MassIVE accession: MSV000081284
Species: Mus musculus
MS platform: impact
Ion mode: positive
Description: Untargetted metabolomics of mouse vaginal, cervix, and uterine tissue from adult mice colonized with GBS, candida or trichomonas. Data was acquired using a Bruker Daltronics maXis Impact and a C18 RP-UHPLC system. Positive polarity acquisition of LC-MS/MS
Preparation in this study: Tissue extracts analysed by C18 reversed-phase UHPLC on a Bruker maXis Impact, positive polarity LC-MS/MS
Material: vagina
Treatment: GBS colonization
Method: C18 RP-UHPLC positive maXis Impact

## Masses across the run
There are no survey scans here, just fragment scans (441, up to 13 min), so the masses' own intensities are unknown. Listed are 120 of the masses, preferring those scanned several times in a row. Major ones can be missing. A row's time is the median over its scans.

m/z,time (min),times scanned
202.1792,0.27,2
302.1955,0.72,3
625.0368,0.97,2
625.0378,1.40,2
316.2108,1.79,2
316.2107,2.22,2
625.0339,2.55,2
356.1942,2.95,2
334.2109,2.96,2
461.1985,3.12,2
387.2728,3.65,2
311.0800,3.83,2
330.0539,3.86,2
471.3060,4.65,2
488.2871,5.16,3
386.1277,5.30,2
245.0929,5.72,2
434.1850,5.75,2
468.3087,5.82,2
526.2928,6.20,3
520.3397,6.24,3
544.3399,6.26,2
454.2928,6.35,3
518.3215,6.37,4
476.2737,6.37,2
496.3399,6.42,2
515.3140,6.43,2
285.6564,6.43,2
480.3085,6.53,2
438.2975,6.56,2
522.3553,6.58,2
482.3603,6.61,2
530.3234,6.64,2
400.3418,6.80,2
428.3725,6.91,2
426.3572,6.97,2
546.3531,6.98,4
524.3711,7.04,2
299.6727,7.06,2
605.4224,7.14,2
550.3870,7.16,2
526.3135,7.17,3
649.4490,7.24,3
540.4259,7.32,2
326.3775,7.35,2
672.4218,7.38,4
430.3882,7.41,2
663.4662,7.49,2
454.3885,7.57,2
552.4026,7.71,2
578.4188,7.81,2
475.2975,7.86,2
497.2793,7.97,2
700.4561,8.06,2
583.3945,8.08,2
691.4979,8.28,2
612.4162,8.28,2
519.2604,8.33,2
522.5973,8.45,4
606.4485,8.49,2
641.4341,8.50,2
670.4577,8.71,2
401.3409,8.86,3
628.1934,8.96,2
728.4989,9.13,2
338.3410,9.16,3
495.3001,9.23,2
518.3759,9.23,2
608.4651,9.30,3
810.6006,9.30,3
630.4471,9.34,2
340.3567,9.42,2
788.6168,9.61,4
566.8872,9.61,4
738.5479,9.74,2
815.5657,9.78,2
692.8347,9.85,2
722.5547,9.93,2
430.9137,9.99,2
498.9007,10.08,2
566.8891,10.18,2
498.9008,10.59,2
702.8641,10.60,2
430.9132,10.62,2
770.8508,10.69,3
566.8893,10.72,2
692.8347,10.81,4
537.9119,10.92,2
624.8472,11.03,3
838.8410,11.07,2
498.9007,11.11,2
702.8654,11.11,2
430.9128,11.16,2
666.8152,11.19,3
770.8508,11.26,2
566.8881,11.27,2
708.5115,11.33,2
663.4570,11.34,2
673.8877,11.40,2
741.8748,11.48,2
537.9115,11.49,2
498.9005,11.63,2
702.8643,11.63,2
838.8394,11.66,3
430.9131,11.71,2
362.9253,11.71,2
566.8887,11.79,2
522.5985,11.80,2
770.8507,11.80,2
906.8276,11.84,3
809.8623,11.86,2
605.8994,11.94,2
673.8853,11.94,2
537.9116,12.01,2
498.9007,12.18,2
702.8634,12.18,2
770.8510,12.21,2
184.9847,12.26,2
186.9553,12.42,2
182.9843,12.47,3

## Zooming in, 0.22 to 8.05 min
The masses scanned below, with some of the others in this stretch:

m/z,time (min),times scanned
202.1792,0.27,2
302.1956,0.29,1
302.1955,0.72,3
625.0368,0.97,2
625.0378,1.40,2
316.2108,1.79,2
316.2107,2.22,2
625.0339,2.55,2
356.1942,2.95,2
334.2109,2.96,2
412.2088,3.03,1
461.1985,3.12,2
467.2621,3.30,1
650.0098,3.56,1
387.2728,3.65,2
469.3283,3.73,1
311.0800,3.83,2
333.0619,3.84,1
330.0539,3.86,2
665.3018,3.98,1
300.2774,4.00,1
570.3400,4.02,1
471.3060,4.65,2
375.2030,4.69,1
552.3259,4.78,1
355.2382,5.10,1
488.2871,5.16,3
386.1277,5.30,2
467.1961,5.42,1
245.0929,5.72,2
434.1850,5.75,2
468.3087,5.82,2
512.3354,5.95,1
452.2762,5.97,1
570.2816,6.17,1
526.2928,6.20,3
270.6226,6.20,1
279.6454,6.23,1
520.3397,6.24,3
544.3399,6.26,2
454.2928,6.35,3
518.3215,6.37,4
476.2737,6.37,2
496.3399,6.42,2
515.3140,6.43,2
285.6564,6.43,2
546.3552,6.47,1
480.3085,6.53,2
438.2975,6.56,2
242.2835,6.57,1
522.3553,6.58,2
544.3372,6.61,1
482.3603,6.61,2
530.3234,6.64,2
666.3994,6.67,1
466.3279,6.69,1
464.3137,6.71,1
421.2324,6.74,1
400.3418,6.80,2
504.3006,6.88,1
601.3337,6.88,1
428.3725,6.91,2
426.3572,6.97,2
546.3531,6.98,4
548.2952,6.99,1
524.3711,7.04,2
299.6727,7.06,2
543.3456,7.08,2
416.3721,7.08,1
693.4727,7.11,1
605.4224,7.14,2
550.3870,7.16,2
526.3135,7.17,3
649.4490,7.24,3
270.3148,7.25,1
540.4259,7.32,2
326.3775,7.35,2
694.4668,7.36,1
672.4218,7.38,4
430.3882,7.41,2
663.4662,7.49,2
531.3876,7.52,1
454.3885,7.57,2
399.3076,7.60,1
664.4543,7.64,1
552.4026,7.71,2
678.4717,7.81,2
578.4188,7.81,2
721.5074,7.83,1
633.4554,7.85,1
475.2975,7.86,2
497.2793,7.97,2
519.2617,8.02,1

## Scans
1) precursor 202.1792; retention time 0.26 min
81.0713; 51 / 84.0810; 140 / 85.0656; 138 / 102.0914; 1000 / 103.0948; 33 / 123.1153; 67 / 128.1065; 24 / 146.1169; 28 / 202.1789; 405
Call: 4-Hydroxy-1-(2-hydroxyethyl)-2,2,6,6-tetramethylpiperidine, C11H23NO2, [M+H]+, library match (level 2). SMILES C1(O)CC(C)(C)N(CCO)C(C)(C)C1 Isomers are not excluded.
Peaks: 84.0810: C5H10N+ tetrahydropyridinium (piperidine type); 85.0656: C5H9O+ (C6H15NO lost); 102.0914: C5H12NO+ (C6H12O lost); 128.1065: C7H14NO+ (C4H10O lost); 146.1169: C7H16NO2+ (C4H8 lost); 202.1789: precursor

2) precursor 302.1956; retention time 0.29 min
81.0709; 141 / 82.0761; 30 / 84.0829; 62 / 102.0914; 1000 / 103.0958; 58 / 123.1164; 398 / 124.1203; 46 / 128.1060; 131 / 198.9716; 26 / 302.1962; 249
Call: [M+H]+ of C15H27NO5; best candidate, uncertain: CC1(C)CC(OC(=O)CCC(=O)O)CC(C)(C)N1CCO. Estimated probability 0.66.
Peaks: 102.0914: C5H12NO+; 123.1164: C9H15+ (C6H13NO5 lost); 128.1060: C7H14NO+ (C8H14O4 lost); 302.1962: precursor
Structure candidates for C15H27NO5 [M+H]+, most likely first: CC1(C)CC(OC(=O)CCC(=O)O)CC(C)(C)N1CCO (0.66); CC1(C)CC(O)CC(C)(C)N1CCOC(=O)CCC(=O)O (0.05); CCON1C(C)(C)CC(OC(=O)CCC(=O)O)CC1(C)C (0.04); CC(O)N1C(C)(C)CC(OC(=O)CCC(=O)O)CC1(C)C (0.03); not listed (0.22)

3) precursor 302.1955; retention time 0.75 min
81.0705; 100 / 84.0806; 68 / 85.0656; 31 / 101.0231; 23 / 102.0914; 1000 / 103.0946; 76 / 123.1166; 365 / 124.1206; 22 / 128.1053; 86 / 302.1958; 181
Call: [M+H]+ of C15H27NO5; best candidate, uncertain: CC1(C)CC(OC(=O)CCC(=O)O)CC(C)(C)N1CCO. Estimated probability 0.66.
Peaks: 81.0705: C6H9+; 84.0806: C5H10N+; 102.0914: C5H12NO+; 123.1166: C9H15+ (C6H13NO5 lost); 302.1958: precursor
Structure candidates for C15H27NO5 [M+H]+, most likely first: CC1(C)CC(OC(=O)CCC(=O)O)CC(C)(C)N1CCO (0.66); CC1(C)CC(O)CC(C)(C)N1CCOC(=O)CCC(=O)O (0.05); CCON1C(C)(C)CC(OC(=O)CCC(=O)O)CC1(C)C (0.04); CC(O)N1C(C)(C)CC(OC(=O)CCC(=O)O)CC1(C)C (0.03); not listed (0.22)

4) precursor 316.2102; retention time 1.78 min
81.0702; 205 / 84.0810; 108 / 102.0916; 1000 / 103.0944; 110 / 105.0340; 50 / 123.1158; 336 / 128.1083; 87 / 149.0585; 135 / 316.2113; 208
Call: C16H30NO5+; most likely C16H29NO5 as [M+H]+. No structure assigned. Estimated probability 0.90.
Peaks: 81.0702: C6H9+; 84.0810: C5H10N+; 102.0916: C5H12NO+; 105.0340: C7H5O+; 123.1158: C9H15+ (C7H15NO5 lost); 149.0585: C9H9O2+; 316.2113: precursor
Structure candidates for C16H29NO5 [M+H]+, most likely first: COC(=O)CCC(=O)OCCN1C(C)(C)CC(O)CC1(C)C (0.11); CC1(C)CC(OC(=O)CCCC(=O)O)CC(C)(C)N1CCO (in silico) (0.03); COC(=O)CCC(=O)OC1CC(C)(C)N(CCO)C(C)(C)C1 (in silico) (0.03); not listed (0.83)

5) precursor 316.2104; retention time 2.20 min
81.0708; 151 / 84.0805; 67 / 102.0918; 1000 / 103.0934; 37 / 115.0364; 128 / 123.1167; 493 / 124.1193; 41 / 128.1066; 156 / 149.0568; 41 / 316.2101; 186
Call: C16H30NO5+; most likely C16H29NO5 as [M+H]+. No structure assigned. Estimated probability 0.91.
Peaks: 84.0805: C5H10N+; 102.0918: C5H12NO+; 123.1167: C9H15+ (C7H15NO5 lost); 128.1066: C7H14NO+ (C9H16O4 lost); 316.2101: precursor
Structure candidates for C16H29NO5 [M+H]+, most likely first: COC(=O)CCC(=O)OCCN1C(C)(C)CC(O)CC1(C)C (0.11); CC1(C)CC(OC(=O)CCCC(=O)O)CC(C)(C)N1CCO (in silico) (0.03); COC(=O)CCC(=O)OC1CC(C)(C)N(CCO)C(C)(C)C1 (in silico) (0.03); not listed (0.83)

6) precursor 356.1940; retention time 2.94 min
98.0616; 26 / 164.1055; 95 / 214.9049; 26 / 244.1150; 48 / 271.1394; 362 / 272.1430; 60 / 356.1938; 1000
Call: Ion formula C18H27N3NaO3+; adduct and structure open. Another ion of the same compound would help confirm this.

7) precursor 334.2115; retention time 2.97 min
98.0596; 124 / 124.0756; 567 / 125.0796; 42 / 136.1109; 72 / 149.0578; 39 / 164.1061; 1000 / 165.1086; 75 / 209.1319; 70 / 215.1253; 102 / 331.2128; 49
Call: C18H28N3O3+; most likely C18H27N3O3 as [M+H]+. No structure assigned. Estimated probability 0.88.
Peaks: 98.0596: C5H8NO+; 124.0756: C7H10NO+; 136.1109: C9H14N+ (C9H14N2O3 lost); 164.1061: C10H14NO+ (C8H14N2O2 lost); 209.1319: C16H17+
Structure candidates for C18H27N3O3 [M+H]+, most likely first: O=C1CCCN1C=CCC(CCN1CCCC1=O)N1CCCC1=O (in silico) (0.07); O=C1CCCN1C1CC(N2CCCC2=O)CC(N2CCCC2=O)C1 (in silico) (0.03); not listed (0.90)

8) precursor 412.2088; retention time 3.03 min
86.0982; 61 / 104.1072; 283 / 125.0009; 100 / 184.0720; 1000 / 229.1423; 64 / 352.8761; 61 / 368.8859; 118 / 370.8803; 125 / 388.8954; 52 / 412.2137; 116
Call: Tentatively the lipid LPC 9:1;O (C17H34NO8P, [M+H]+). Estimated probability 0.94.
Peaks: 104.1072: C5H14NO+; 229.1423: C12H21O4+ (C5H14NO4P lost); 412.2137: precursor

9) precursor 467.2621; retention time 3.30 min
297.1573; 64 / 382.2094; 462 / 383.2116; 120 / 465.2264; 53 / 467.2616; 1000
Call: Tentative composition C24H36N4NaO4+. Estimated probability 0.56.
Peaks: 297.1573: C16H22N2NaO2+ (C8H14N2O2 lost); 382.2094: C20H29N3NaO3+ (C4H7NO lost); 467.2616: precursor
Structure candidates for C24H36N4O4 [M+Na]+, most likely first: CCCNC(=O)N(C)CC1Oc2ncc(C3=CCCC3)cc2C(=O)N(C(C)CO)CC1C (0.07); CC(C)NC(=O)N1CCC(CC(=O)O)C(CCN2CC3CC(C2)c2cccc(=O)n2C3)C1 (0.04); not listed (0.89)

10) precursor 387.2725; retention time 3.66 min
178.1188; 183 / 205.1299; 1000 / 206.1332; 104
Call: Ion formula C20H36N4NaO2+; adduct and structure open. Estimated probability 0.98.
Peaks: 205.1299: C10H18N2NaO+ (C10H18N2O lost)

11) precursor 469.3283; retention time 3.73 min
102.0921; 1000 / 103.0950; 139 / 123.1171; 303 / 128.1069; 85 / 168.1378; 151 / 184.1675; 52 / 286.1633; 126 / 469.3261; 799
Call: By mass alone: 168.1378 C10H18NO+, 128.1069 C7H14NO+, 123.1171 C9H15+. No confident formula. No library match.

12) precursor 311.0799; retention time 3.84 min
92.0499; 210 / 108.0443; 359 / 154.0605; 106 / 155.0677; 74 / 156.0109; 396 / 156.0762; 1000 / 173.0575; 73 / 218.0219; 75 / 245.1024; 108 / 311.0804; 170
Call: Ion formula C12H15N4O4S+; adduct and structure open. Estimated probability 1.00.
Peaks: 92.0499: C6H6N+; 108.0443: C6H6NO+; 154.0605: C6H8N3O2+ (C6H7NO2S lost); 156.0109: C6H6NO2S+ (C6H9N3O2 lost); 156.0762: C6H10N3O2+ (C6H5NO2S lost); 218.0219: C6H8N3O4S+ (C6H7N lost); 245.1024: C12H13N4O2+ (H2O2S lost); 311.0804: precursor

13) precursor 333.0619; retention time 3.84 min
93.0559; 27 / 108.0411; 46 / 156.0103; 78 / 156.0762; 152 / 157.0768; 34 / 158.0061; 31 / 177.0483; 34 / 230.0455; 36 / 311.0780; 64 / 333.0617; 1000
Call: Likely Sulfadimethoxine, COc1cc(NS(=O)(=O)c2ccc(N)cc2)nc(OC)n1 or a close isomer (C12H14N4O4S, [M+Na]+). Estimated probability 0.74.
Peaks: 156.0103: C6H6NO2S+ (C6H8N3NaO2 lost); 156.0762: C6H10N3O2+ (C6H4NNaO2S lost); 177.0483: C9H9N2S+ (C3H5N2NaO4 lost); 333.0617: precursor
Structure candidates for C12H14N4O4S [M+Na]+, most likely first: Sulfadimethoxine, COc1cc(NS(=O)(=O)c2ccc(N)cc2)nc(OC)n1 (0.36); Sulfadoxine, COc1ncnc(NS(=O)(=O)c2ccc(N)cc2)c1OC (0.04); not listed (0.60)

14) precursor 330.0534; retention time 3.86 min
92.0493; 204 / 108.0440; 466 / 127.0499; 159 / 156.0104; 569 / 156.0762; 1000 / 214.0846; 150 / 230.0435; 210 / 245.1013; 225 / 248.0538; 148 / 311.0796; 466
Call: By mass alone: 127.0499 C5H7N2O2+, 108.0440 C6H6NO+, 92.0493 C6H6N+. No confident formula. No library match.

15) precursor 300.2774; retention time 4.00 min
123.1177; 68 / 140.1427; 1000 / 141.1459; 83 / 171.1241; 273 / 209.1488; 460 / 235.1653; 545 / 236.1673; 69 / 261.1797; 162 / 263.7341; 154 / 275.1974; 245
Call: No confident formula. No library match.

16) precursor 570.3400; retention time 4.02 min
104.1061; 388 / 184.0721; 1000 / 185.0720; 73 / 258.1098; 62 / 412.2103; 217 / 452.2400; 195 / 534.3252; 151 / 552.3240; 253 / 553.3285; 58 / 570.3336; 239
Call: Tentatively the lipid LPC 18:1;O3 (C26H52NO10P, [M+H]+). Estimated probability 0.92.
Peaks: 104.1061: C5H14NO+; 258.1098: C8H21NO6P+; 412.2103: C17H35NO8P+ (C9H18O2 lost); 452.2400: C20H39NO8P+ (C6H14O2 lost); 570.3336: precursor

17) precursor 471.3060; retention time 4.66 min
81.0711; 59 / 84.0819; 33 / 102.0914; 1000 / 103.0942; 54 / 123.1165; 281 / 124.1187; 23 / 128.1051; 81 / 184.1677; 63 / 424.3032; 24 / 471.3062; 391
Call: Tentative composition C24H43N2O7+. Estimated probability 0.80.
Peaks: 102.0914: C5H12NO+; 123.1165: C9H15+; 471.3062: precursor

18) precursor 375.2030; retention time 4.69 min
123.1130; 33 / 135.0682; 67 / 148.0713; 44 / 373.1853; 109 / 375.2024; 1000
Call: Tentative composition C22H28N2NaO2+. Another ion of the same compound would help confirm this.

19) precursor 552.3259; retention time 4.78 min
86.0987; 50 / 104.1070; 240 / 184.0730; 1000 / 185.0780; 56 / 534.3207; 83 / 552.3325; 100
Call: By mass alone: 104.1070 C5H14NO+. Tentative formulas, best first: C24H52NNaO9P+, score 0.09. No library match.

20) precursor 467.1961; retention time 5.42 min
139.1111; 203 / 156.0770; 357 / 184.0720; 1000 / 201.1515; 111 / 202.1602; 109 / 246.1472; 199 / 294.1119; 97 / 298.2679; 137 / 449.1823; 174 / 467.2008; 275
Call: Ion C22H24FN8O3+; neutral C22H23FN8O3, RDBE 15; structure open.
Peaks: 139.1111: C9H15O+; 246.1472: C8H17FN7O+; 449.1823: C22H22FN8O2+ (H2O lost)

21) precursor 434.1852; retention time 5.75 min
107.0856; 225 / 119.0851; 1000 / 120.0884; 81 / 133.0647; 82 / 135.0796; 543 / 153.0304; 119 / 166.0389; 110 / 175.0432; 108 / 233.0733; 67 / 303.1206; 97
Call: By mass alone: 119.0851 C9H11+, 107.0856 C8H11+. No confident formula. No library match.

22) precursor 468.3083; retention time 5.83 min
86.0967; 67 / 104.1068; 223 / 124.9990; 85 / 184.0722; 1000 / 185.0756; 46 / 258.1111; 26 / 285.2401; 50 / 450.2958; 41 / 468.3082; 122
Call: Fragments are those of a lysophosphatidylcholine. Mass fits LPC 14:0, C22H46NO7P, as [M+H]+. The spectrum gives chain length, not branching or attachment site.
Peaks: 86.0967: C5H12N+; 104.1068: C5H14NO+; 124.9990: C2H6O4P+; 450.2958: C22H45NO6P+ (H2O lost); 468.3082: precursor

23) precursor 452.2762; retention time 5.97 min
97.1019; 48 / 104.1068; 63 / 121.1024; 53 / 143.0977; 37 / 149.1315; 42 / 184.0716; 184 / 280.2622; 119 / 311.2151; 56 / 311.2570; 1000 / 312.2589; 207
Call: Ion formula C21H43NO7P+; adduct and structure open. Estimated probability 0.99.
Peaks: 97.1019: C7H13+; 104.1068: C5H14NO+; 149.1315: C11H17+; 280.2622: C18H34NO+ (C3H9O6P lost); 311.2570: C19H35O3+ (C2H8NO4P lost)

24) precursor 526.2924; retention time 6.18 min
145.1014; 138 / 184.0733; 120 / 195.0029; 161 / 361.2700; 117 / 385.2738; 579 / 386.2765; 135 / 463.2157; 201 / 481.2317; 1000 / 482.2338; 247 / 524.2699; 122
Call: Tentative composition C27H45NO7P+. This scan alone may not settle the call.

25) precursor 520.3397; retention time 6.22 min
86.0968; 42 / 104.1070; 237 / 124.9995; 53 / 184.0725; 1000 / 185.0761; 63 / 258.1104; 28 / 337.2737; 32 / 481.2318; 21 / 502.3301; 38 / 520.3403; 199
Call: lysophosphatidylcholine; LPC 18:2; C26H50NO7P; [M+H]+. The chain is known only by its carbons and double bonds.
Peaks: 86.0968: C5H12N+; 104.1070: C5H14NO+; 124.9995: C2H6O4P+; 520.3403: precursor

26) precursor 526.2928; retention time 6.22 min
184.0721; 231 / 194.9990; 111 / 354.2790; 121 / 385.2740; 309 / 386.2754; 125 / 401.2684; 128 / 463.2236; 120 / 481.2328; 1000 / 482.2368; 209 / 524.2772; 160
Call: Ion formula C27H45NO7P+; adduct and structure open. Estimated probability 0.98. Class: Glycerophospholipids. This scan alone may not settle the call.
Peaks: 354.2790: C24H36NO+ (C3H9O6P lost); 385.2740: C25H37O3+ (C2H8NO4P lost); 401.2684: C25H37O4+ (C2H8NO3P lost); 463.2236: C25H36O6P+; 481.2328: C25H38O7P+ (C2H7N lost)

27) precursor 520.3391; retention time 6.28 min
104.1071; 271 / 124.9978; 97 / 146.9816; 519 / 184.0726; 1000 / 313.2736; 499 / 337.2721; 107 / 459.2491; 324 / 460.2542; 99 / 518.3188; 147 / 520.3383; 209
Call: Likely the lipid LPC 18:2 (C26H50NO7P, [M+H]+). This scan alone may not settle the call. Estimated probability 0.71.
Peaks: 104.1071: C5H14NO+; 313.2736: C19H37O3+; 337.2721: C21H37O3+ (C5H14NO4P lost); 520.3383: precursor

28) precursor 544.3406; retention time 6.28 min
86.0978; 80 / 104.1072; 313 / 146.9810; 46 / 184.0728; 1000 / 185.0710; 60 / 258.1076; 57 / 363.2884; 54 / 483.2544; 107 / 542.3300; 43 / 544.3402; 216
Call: Tentatively the lipid LPC 20:4 (C28H50NO7P, [M+H]+). Estimated probability 0.58.
Peaks: 104.1072: C5H14NO+; 363.2884: C23H39O3+ (C5H12NO4P lost); 544.3402: precursor

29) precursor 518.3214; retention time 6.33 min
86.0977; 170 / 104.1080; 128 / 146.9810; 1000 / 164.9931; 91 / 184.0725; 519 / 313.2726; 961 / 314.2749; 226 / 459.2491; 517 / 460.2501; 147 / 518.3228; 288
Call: Likely the lipid LPC 16:0 (C24H50NO7P, [M+Na]+). Estimated probability 0.70.
Peaks: 146.9810: C2H5NaO4P+; 313.2726: C19H37O3+; 459.2491: C21H41NaO7P+ (C3H9N lost); 518.3228: precursor

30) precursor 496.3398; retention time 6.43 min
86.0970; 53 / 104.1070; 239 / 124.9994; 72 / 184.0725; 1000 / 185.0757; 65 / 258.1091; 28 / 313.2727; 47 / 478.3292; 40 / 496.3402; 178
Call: Appears at about the same time as scan 29, and together they fit one molecule, C24H50NO7P, as [M+Na]+ there and [M+H]+ here. LPC 16:0, C24H50NO7P, [M+H]+; lysophosphatidylcholine by its class-specific fragments.
Peaks: 86.0970: C5H12N+; 104.1070: C5H14NO+; 124.9994: C2H6O4P+; 313.2727: C19H37O3+ (C5H14NO4P lost); 496.3402: precursor

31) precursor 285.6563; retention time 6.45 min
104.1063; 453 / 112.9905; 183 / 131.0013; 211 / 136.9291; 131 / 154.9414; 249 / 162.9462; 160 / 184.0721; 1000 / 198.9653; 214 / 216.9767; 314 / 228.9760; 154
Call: Reads as inorganic or metal-containing ion. This scan alone may not settle the call. Estimated probability 0.60.

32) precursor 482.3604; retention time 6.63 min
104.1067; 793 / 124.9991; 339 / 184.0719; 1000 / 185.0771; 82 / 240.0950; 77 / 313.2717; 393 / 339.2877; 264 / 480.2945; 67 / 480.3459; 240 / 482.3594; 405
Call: Likely the lipid LPC O-16:0 (C24H52NO6P, [M+H]+).

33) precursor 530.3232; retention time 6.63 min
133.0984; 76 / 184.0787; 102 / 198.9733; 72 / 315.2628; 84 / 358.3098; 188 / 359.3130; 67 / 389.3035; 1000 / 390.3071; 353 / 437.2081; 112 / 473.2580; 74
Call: Ion formula C27H49NO7P+; adduct and structure open. This scan alone may not settle the call. Estimated probability 0.98.
Peaks: 358.3098: C24H40NO+ (C3H9O6P lost); 389.3035: C25H41O3+ (C2H8NO4P lost)

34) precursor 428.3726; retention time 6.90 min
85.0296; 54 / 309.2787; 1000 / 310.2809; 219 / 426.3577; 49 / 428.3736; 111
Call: [M]+ of C25H50NO4; a weak lead is CCCCCCCCC=CCCCCCCCC(=O)OCC[N+](C)(CCO)CCO or something close to it. Estimated probability 0.59.
Peaks: 309.2787: C20H37O2+ (C5H13NO2 lost); 428.3736: precursor

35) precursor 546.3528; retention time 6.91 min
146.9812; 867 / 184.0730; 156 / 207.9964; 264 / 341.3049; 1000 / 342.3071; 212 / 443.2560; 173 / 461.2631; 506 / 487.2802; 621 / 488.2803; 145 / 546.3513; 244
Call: Likely the lipid LPC 18:0 (C26H54NO7P, [M+Na]+). Estimated probability 0.78.
Peaks: 146.9812: C2H5NaO4P+; 341.3049: C21H41O3+; 461.2631: C21H43NaO7P+ (C5H11N lost); 487.2802: C23H45NaO7P+ (C3H9N lost); 546.3513: precursor

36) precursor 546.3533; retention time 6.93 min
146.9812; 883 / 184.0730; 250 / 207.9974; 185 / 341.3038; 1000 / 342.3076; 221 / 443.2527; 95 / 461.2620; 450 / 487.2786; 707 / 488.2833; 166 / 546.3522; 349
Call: Likely the lipid LPC 18:0 (C26H54NO7P, [M+Na]+). Estimated probability 0.78.
Peaks: 146.9812: C2H5NaO4P+; 207.9974: C3H8NNaO6P+; 341.3038: C21H41O3+; 443.2527: C21H41NaO6P+ (C5H13NO lost); 461.2620: C21H43NaO7P+ (C5H11N lost); 487.2786: C23H45NaO7P+ (C3H9N lost); 546.3522: precursor

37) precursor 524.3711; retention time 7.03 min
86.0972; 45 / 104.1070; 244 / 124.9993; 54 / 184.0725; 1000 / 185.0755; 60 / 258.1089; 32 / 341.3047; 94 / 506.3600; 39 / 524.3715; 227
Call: Elutes with scan 35, and the two masses fit one molecule, C26H54NO7P, as [M+Na]+ there and [M+H]+ here. Level 3: LPC 18:0 | C26H54NO7P | [M+H]+. The spectrum gives chain length, not branching or attachment site.
Peaks: 86.0972: C5H12N+; 104.1070: C5H14NO+; 124.9993: C2H6O4P+; 341.3047: C21H41O3+ (C5H14NO4P lost); 524.3715: precursor

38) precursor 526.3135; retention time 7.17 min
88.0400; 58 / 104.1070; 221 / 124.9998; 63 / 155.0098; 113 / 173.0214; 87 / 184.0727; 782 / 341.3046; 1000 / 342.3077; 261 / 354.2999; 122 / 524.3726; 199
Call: Tentatively the lipid LPS 18:0 (C24H48NO9P, [M+H]+). Estimated probability 0.58.
Peaks: 88.0400: C3H6NO2+; 104.1070: C5H14NO+; 124.9998: C2H6O4P+; 155.0098: C3H8O5P+; 173.0214: C3H10O6P+; 341.3046: C21H41O3+ (C3H8NO6P lost); 354.2999: C21H40NO3+ (C3H9O6P lost)

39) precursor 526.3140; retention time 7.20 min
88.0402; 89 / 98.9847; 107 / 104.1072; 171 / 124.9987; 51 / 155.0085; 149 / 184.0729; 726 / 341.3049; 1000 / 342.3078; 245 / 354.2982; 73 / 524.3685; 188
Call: Tentatively the lipid LPS 18:0 (C24H48NO9P, [M+H]+). Estimated probability 0.58.
Peaks: 98.9847: H4O4P+; 104.1072: C5H14NO+; 124.9987: C2H6O4P+; 341.3049: C21H41O3+ (C3H8NO6P lost); 354.2982: C21H40NO3+ (C3H9O6P lost)

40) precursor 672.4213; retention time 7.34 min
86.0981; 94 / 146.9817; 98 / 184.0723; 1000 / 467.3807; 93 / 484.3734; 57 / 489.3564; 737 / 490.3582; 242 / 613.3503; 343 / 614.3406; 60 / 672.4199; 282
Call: Tentative composition C33H64NNaO9P+. Estimated probability 0.63.
Peaks: 146.9817: C2H5NaO4P+; 489.3564: C30H49O5+; 614.3406: C29H54NNaO9P+ (C4H10 lost); 672.4199: precursor

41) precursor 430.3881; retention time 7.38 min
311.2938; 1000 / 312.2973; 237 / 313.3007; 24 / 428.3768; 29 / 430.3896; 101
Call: [M]+ of C25H52NO4; a weak lead is bis(2-hydroxyethyl)-methyl-(2-octadecanoyloxyethyl)azanium, CCCCCCCCCCCCCCCCCC(=O)OCC[N+](C)(CCO)CCO or something close to it. Estimated probability 0.62.
Peaks: 311.2938: C20H39O2+ (C5H13NO2 lost); 430.3896: precursor

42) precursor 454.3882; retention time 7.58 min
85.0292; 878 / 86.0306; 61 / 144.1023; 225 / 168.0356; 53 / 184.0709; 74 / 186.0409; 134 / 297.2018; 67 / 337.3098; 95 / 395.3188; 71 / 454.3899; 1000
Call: Ion formula C27H52NO4+; adduct and structure open. This scan alone may not settle the call. Estimated probability 0.97.
Peaks: 85.0292: C4H5O2+; 144.1023: C7H14NO2+; 337.3098: C22H41O2+ (C5H11NO2 lost); 454.3899: precursor

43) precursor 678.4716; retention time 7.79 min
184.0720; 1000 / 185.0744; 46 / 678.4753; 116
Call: C35H69NO9P+; most likely C35H68NO9P as [M+H]+. No structure assigned. Estimated probability 0.79.

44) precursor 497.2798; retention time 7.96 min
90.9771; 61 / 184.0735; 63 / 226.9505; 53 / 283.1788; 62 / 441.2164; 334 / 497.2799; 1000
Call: Tentative composition C28H43NaO4P+. Another ion of the same compound would help confirm this. Estimated probability 0.68.
Peaks: 441.2164: C24H35NaO4P+ (C4H8 lost); 497.2799: precursor

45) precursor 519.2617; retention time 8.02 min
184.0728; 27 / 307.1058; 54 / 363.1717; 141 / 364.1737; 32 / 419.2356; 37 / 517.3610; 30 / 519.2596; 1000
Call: Tentative composition C32H36N2NaO3+. Another ion of the same compound would help confirm this. Estimated probability 0.53.
Peaks: 307.1058: C16H16N2NaO3+; 363.1717: C25H24NaO+ (C7H12N2O2 lost); 519.2596: precursor

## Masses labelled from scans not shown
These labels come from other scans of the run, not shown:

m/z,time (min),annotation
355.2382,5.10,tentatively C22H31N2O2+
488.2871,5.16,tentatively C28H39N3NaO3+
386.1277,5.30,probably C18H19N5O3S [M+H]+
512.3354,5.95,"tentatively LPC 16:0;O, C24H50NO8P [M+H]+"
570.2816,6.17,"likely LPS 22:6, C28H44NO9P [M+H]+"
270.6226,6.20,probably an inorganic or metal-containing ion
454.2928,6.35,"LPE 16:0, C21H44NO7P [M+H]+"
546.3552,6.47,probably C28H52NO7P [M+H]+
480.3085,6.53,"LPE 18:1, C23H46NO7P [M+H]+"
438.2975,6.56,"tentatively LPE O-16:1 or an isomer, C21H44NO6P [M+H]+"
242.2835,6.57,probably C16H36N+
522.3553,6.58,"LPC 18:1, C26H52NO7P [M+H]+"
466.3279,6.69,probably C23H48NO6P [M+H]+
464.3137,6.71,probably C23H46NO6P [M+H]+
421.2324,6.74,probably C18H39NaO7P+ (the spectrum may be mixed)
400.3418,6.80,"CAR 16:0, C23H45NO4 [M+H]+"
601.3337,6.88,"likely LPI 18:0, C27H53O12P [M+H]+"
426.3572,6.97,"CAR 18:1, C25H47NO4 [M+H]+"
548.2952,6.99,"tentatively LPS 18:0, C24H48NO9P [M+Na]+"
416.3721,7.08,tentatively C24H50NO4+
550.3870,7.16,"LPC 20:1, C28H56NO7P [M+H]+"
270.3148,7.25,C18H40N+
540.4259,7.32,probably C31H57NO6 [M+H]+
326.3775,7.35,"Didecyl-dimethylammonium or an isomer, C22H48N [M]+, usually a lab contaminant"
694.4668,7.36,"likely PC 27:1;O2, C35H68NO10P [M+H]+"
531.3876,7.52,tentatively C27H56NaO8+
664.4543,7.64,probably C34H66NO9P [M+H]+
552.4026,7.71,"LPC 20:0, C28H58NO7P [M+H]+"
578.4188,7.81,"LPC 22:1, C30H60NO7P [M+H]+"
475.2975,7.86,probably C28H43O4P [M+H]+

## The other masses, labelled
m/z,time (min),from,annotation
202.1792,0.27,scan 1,"putatively 4-Hydroxy-1-(2-hydroxyethyl)-2,2,6,6-tetramethylpiperidine, C11H23NO2 [M+H]+, usually a lab contaminant"
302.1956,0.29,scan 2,"tentatively CC1(C)CC(OC(=O)CCC(=O)O)CC(C)(C)N1CCO, C15H27NO5 [M+H]+, usually a lab contaminant"
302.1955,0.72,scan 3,"tentatively CC1(C)CC(OC(=O)CCC(=O)O)CC(C)(C)N1CCO, C15H27NO5 [M+H]+, usually a lab contaminant"
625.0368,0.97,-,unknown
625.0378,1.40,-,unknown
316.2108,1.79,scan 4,probably C16H29NO5 [M+H]+
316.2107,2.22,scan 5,probably C16H29NO5 [M+H]+
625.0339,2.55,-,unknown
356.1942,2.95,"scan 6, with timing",probably [M+Na]+ of the molecule that gives 334.2109 (C18H27N3O3)
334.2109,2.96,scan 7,probably C18H27N3O3 [M+H]+
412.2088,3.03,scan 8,"tentatively LPC 9:1;O, C17H34NO8P [M+H]+"
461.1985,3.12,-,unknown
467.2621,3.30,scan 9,tentatively C24H36N4NaO4+
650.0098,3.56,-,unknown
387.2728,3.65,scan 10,C20H36N4NaO2+
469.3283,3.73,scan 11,unknown
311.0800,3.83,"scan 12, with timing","probably [M+H]+ of the molecule that gives 333.0619 (likely Sulfadimethoxine or an isomer), often an added standard"
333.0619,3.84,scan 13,"likely Sulfadimethoxine or an isomer, C12H14N4O4S [M+Na]+, often an added standard"
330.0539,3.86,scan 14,unknown
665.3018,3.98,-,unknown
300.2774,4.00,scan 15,unknown
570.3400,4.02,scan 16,"tentatively LPC 18:1;O3, C26H52NO10P [M+H]+"
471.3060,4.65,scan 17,tentatively C24H43N2O7+
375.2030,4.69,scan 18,tentatively C22H28N2NaO2+
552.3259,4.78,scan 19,unknown
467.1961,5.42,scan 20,C22H24FN8O3+
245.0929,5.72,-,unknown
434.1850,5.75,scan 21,unknown
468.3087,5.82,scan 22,"LPC 14:0, C22H46NO7P [M+H]+"
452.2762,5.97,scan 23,C21H43NO7P+
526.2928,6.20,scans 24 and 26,tentatively C27H45NO7P+
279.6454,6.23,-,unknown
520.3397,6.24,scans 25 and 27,"LPC 18:2, C26H50NO7P [M+H]+"
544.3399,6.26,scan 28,"tentatively LPC 20:4, C28H50NO7P [M+H]+"
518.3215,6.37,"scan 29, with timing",probably [M+Na]+ of the molecule that gives 496.3399 (LPC 16:0)
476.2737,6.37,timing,probably [M+Na]+ of the molecule that gives 454.2928 (LPE 16:0)
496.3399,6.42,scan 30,"LPC 16:0, C24H50NO7P [M+H]+"
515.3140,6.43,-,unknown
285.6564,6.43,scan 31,probably an inorganic or metal-containing ion
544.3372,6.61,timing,probably [M+Na]+ of the molecule that gives 522.3553 (LPC 18:1)
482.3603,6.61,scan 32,"likely LPC O-16:0, C24H52NO6P [M+H]+"
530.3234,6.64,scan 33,probably C27H49NO7P+
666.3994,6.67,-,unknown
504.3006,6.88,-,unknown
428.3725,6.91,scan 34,"tentatively CCCCCCCCC=CCCCCCCCC(=O)OCC[N+](C)(CCO)CCO or an isomer, C25H50NO4 [M]+, usually a lab contaminant"
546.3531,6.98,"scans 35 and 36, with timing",probably [M+Na]+ of the molecule that gives 524.3711 (LPC 18:0)
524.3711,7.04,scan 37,"LPC 18:0, C26H54NO7P [M+H]+"
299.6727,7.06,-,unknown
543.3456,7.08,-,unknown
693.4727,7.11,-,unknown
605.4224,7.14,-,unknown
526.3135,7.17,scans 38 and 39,"tentatively LPS 18:0, C24H48NO9P [M+H]+"
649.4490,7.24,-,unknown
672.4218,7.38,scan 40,tentatively C33H64NNaO9P+
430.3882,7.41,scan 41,"tentatively bis(2-hydroxyethyl)-methyl-(2-octadecanoyloxyethyl)azanium or an isomer, C25H52NO4 [M]+, usually a lab contaminant"
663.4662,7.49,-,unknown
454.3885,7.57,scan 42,probably C27H52NO4+
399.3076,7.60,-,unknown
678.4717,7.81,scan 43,probably C35H68NO9P [M+H]+
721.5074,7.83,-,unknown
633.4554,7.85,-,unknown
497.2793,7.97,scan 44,tentatively C28H43NaO4P+
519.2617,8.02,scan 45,tentatively C32H36N2NaO3+

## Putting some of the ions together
- At 2.96 min, 2 masses probably come from one molecule, C18H27N3O3: 334.2109 [M+H]+ and 356.1942 [M+Na]+.
- At 3.84 min, 2 masses probably come from one molecule, likely Sulfadimethoxine or an isomer (C12H14N4O4S), often an added standard: 333.0619 [M+Na]+ and 311.0800 [M+H]+.
- At 6.35 min, 2 masses probably come from one molecule, LPE 16:0 (C21H44NO7P): 454.2928 [M+H]+ and 476.2737 [M+Na]+.
- At 6.42 min, 2 masses probably come from one molecule, LPC 16:0 (C24H50NO7P): 496.3399 [M+H]+ and 518.3215 [M+Na]+.
- At 6.58 min, 2 masses probably come from one molecule, LPC 18:1 (C26H52NO7P): 522.3553 [M+H]+ and 544.3372 [M+Na]+.
- At 7.04 min, 2 masses probably come from one molecule, LPC 18:0 (C26H54NO7P): 524.3711 [M+H]+ and 546.3531 [M+Na]+.